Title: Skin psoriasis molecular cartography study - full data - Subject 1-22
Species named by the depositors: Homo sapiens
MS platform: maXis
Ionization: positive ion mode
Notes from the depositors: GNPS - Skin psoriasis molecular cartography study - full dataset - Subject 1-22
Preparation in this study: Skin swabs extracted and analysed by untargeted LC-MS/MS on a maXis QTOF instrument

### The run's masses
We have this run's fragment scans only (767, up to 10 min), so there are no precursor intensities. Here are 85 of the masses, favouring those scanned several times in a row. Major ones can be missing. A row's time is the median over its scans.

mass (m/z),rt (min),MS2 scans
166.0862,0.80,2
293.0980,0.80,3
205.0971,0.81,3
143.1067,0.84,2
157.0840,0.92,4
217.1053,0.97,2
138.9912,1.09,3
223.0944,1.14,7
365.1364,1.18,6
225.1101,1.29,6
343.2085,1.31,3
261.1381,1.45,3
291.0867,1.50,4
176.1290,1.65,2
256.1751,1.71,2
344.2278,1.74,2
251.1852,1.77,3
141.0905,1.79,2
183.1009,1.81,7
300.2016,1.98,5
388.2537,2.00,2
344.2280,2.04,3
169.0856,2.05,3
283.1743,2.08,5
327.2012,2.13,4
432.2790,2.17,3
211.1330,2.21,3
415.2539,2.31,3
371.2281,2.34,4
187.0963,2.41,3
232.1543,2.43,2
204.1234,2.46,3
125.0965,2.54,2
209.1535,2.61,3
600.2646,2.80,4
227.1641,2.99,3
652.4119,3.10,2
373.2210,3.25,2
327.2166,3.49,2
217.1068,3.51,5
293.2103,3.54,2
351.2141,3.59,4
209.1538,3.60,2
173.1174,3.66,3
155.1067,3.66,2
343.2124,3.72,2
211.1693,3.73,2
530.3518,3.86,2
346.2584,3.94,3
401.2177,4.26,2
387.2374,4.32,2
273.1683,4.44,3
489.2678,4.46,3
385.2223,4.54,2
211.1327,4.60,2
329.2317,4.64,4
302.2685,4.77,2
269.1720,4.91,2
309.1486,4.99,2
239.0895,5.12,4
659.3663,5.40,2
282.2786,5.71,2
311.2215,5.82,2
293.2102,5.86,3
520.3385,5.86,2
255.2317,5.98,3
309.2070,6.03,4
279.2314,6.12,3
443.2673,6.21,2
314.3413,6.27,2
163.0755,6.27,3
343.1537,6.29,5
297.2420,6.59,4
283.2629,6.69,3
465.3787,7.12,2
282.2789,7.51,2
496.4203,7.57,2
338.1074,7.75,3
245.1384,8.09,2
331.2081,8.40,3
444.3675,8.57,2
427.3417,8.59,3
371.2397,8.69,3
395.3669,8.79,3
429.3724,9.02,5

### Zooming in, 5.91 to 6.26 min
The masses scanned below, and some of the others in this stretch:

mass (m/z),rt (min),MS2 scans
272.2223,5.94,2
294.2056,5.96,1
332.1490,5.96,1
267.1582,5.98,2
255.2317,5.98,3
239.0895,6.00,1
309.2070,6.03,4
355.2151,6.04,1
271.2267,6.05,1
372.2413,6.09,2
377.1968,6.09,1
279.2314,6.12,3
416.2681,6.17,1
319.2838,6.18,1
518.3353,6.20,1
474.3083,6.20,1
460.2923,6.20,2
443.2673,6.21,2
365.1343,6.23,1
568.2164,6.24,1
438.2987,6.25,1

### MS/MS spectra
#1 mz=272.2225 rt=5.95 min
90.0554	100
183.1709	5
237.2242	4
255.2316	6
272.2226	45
Ion C15H30NO3+, likely [M+H]+ of C15H29NO3; structure open. A better scan would help confirm this.
Peak assignments: 90.0554 = C3H8NO2+; 272.2226 = precursor

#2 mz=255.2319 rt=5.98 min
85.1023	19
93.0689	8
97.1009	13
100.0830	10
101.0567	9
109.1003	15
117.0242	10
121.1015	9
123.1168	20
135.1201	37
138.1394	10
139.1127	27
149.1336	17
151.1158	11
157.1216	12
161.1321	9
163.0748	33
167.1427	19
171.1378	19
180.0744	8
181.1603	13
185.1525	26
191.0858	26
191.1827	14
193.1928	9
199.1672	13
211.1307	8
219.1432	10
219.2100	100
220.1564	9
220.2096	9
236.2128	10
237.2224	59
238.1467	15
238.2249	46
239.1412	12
Ion formula C16H31O2+; adduct and structure open.

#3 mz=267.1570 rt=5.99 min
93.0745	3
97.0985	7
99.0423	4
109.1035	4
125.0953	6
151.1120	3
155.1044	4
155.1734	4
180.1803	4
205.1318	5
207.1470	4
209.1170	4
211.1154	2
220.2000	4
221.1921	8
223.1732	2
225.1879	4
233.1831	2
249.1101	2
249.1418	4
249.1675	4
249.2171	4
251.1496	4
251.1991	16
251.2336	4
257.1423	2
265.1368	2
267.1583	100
Ion formula C13H24NaO4+; adduct and structure open. Another ion of the same compound would help confirm this.

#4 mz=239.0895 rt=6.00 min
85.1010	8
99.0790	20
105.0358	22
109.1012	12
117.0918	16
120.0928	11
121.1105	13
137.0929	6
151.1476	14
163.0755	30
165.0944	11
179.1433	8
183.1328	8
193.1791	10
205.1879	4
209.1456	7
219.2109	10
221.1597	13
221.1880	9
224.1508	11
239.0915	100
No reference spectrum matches. No confident formula. Fragments with one fitting formula: 117.0918 C6H13O2+, 109.1012 C8H13+, 85.1010 C6H13+.

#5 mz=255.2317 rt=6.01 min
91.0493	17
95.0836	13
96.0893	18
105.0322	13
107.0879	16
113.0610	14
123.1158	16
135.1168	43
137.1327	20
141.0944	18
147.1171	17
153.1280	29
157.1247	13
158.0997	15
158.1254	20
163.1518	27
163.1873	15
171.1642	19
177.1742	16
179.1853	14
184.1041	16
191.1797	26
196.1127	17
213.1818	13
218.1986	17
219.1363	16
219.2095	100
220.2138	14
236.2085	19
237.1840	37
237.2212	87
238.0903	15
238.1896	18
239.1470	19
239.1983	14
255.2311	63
Ion formula C16H31O2+; adduct and structure open. Some main peaks are unassigned, so the spectrum may be mixed.

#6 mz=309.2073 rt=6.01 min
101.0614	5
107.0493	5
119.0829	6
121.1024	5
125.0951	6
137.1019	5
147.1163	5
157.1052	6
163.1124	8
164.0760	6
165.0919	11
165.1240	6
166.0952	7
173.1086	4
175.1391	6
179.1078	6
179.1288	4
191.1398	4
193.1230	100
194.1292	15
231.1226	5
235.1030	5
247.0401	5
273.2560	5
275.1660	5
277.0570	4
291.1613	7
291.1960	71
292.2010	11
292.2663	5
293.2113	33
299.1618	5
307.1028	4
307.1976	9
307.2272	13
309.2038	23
Ion C18H29O4+, likely [M+H]+ of C18H28O4; structure open. A better scan would help confirm this.
Peak assignments: 107.0493 = C7H7O+; 147.1163 = C11H15+; 163.1124 = C11H15O+; 165.0919 = C10H13O2+; 179.1078 = C11H15O2+; 179.1288 = C8H19O4+; 193.1230 = C12H17O2+; 291.1960 = C18H27O3+ (loss of H2O); 309.2038 = precursor

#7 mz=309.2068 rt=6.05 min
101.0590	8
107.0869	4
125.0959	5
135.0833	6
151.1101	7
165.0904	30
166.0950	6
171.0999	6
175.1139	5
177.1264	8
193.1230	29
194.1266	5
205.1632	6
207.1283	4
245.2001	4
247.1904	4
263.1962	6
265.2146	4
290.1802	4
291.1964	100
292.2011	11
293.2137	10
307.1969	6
Ion C18H29O4+, likely [M+H]+ of C18H28O4; structure open. A better scan would help confirm this.
Peak assignments: 101.0590 = C5H9O2+; 125.0959 = C8H13O+; 165.0904 = C10H13O2+; 193.1230 = C12H17O2+; 291.1964 = C18H27O3+ (loss of H2O)

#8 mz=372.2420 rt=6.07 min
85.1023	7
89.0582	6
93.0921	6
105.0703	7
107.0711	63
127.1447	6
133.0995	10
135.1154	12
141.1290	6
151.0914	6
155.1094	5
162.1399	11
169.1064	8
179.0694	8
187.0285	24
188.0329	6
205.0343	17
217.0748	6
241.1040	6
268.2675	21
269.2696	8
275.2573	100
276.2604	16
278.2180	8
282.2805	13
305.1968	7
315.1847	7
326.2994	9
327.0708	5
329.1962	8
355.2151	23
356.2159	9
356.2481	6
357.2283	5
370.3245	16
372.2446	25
Best ion formula, uncertain: C16H38NO6S+. A better scan would help confirm this.
Structure candidates for C16H34O6S [M+NH4]+, most likely first: 2-(2-dodecoxyethoxy)ethyl hydrogen sulfate, CCCCCCCCCCCCOCCOCCOS(=O)(=O)O (33%); something else (67%)
Peak assignments: 105.0703 = C8H9+; 107.0711 = C4H11O3+; 162.1399 = C12H18+•; 275.2573 = C16H35O3+ (loss of H3NO3S); 355.2151 = C16H35O6S+ (loss of NH3); 372.2446 = precursor

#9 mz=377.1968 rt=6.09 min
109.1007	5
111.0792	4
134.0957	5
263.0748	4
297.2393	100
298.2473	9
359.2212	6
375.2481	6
Ion C16H34NaO6S+, likely [M+Na]+ of C16H34O6S; structure open. A better scan would help confirm this.
Structure candidates for C16H34O6S [M+Na]+, most likely first: 2-(2-dodecoxyethoxy)ethyl hydrogen sulfate, CCCCCCCCCCCCOCCOCCOS(=O)(=O)O (42%); something else (58%)
Peak assignments: 109.1007 = C8H13+; 297.2393 = C16H34NaO3+ (loss of SO3)

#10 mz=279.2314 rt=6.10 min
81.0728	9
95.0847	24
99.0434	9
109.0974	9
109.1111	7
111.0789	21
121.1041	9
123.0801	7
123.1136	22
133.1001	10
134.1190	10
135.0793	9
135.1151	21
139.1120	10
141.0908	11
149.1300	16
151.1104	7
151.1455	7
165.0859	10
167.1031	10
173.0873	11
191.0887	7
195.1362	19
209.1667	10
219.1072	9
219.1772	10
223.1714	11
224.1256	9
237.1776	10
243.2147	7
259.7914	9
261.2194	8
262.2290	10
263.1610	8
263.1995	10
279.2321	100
Best ion formula, uncertain: C18H31O2+.

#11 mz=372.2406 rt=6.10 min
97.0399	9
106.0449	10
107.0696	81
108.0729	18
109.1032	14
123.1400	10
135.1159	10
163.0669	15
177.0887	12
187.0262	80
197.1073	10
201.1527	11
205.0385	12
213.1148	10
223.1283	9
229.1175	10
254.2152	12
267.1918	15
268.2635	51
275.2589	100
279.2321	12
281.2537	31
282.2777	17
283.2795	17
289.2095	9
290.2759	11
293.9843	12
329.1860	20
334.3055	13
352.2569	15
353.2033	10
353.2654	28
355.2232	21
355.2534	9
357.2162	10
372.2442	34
Elutes with scan 9, and the two masses fit one molecule, C16H34O6S, as [M+Na]+ there and [M+NH4]+ here. The ion is then C16H38NO6S+.

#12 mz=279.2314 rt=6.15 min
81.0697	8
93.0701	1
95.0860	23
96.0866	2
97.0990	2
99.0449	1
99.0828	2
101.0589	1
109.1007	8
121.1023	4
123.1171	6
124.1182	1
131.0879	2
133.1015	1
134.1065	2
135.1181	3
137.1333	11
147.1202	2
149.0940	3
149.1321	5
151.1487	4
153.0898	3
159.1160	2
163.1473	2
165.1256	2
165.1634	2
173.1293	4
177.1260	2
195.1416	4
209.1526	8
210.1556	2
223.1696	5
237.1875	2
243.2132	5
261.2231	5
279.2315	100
Ion formula C18H31O2+; adduct and structure open.
Peak assignments: 81.0697 = C6H9+; 93.0701 = C7H9+; 95.0860 = C7H11+; 99.0449 = C5H7O2+; 101.0589 = C5H9O2+; 109.1007 = C8H13+; 121.1023 = C9H13+; 123.1171 = C9H15+; 133.1015 = C10H13+; 137.1333 = C10H17+; 149.1321 = C11H17+; 151.1487 = C11H19+; 165.1634 = C12H21+; 223.1696 = C14H23O2+ (loss of C4H8); 279.2315 = precursor

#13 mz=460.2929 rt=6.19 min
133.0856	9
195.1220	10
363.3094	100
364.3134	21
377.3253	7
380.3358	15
Tentatively CCCCCCCCCCCCOCCOCCOCCOCCOS(=O)(=O)O or a related isomer (C20H42O8S, [M+NH4]+).
Peak assignments: 133.0856 = C6H13O3+; 195.1220 = C8H19O5+; 363.3094 = C20H43O5+ (loss of H3NO3S)

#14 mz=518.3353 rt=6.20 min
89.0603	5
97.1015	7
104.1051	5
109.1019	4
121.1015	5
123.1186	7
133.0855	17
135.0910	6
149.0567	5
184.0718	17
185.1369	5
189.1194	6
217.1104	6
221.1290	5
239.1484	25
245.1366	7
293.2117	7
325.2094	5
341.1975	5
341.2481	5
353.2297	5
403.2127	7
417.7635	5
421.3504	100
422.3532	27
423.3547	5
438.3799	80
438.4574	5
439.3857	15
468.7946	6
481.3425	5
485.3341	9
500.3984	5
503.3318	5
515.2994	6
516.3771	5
Best ion formula, uncertain: C23H52NO9S+.

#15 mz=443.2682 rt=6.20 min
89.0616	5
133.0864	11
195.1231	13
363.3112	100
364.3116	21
Elutes with scan 13, and the two masses fit one molecule, C20H42O8S, as [M+NH4]+ there and [M+H]+ here. Without that clue: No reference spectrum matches. Formula candidates: C20H45O6P2+, score 0.22. Precursor loses SO3 to 363.3112. Fragments with one fitting formula: 133.0864 C6H13O3+.

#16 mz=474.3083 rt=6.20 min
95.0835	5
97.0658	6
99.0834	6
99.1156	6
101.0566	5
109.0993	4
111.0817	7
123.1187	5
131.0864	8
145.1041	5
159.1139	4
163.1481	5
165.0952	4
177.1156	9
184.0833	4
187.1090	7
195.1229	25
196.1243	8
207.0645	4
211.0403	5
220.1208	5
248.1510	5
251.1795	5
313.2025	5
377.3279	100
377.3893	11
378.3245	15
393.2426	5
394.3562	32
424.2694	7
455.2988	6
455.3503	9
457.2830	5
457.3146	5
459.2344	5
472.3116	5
Ion C21H48NO8S+, likely [M+NH4]+ of C21H44O8S; structure open. A better scan would help confirm this.
Structure candidates for C21H44O8S [M+NH4]+, most likely first: CCCCCCCCCCCCCOCCOCCOCCOCCOS(=O)(=O)O (37%); something else (63%)
Peak assignments: 97.0658 = C6H9O+; 131.0864 = C10H11+; 145.1041 = C8H17S+; 163.1481 = C12H19+; 165.0952 = C7H17O2S+; 195.1229 = C8H19O5+; 251.1795 = C19H23+; 377.3279 = C21H45O5+ (loss of H3NO3S); 457.2830 = C21H45O8S+ (loss of NH3)

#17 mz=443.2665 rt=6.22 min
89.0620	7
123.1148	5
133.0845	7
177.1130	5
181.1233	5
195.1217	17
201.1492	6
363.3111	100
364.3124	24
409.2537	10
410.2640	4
Elutes with scan 13, and together they fit one molecule, C20H42O8S, as [M+NH4]+ there and [M+H]+ here. The ion is then C20H43O8S+.
Peak assignments: 177.1130 = C8H17O4+; 181.1233 = C11H17O2+; 201.1492 = C11H21O3+; 363.3111 = C20H43O5+ (loss of SO3)

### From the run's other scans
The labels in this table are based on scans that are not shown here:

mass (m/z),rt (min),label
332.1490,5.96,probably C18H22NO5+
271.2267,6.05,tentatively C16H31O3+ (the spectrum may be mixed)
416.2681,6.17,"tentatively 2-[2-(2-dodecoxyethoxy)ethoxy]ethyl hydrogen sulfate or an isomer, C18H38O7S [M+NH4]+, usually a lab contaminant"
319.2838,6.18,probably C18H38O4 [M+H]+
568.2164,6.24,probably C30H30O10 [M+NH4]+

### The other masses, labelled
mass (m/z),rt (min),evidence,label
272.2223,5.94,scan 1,probably C15H29NO3 [M+H]+
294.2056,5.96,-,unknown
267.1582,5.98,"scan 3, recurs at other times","probably C13H24NaO4+ (perhaps background, or a peak's tail)"
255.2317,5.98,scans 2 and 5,probably C16H31O2+
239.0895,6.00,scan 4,unknown
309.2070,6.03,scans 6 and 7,probably C18H28O4 [M+H]+
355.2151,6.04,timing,probably [M+H]+ of the molecule that gives 377.1968 (C16H34O6S)
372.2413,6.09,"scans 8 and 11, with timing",probably [M+NH4]+ of the molecule that gives 377.1968 (C16H34O6S)
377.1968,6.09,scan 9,probably C16H34O6S [M+Na]+
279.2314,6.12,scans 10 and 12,tentatively C18H31O2+
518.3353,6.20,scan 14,tentatively C23H52NO9S+
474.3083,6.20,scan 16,probably C21H44O8S [M+NH4]+
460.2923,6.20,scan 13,"tentatively CCCCCCCCCCCCOCCOCCOCCOCCOS(=O)(=O)O or an isomer, C20H42O8S [M+NH4]+, usually a lab contaminant"
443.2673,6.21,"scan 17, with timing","probably [M+H]+ of the molecule that gives 460.2923 (tentatively CCCCCCCCCCCCOCCOCCOCCOCCOS(=O)(=O)O or an isomer), usually a lab contaminant"
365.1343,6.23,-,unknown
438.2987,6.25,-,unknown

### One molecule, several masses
- At 6.09 min, 3 masses probably come from one molecule, C16H34O6S: 377.1968 [M+Na]+, 355.2151 [M+H]+ and 372.2413 [M+NH4]+.
- At 6.20 min, 2 masses probably come from one molecule, tentatively CCCCCCCCCCCCOCCOCCOCCOCCOS(=O)(=O)O or an isomer (C20H42O8S), usually a lab contaminant: 460.2923 [M+NH4]+ and 443.2673 [M+H]+.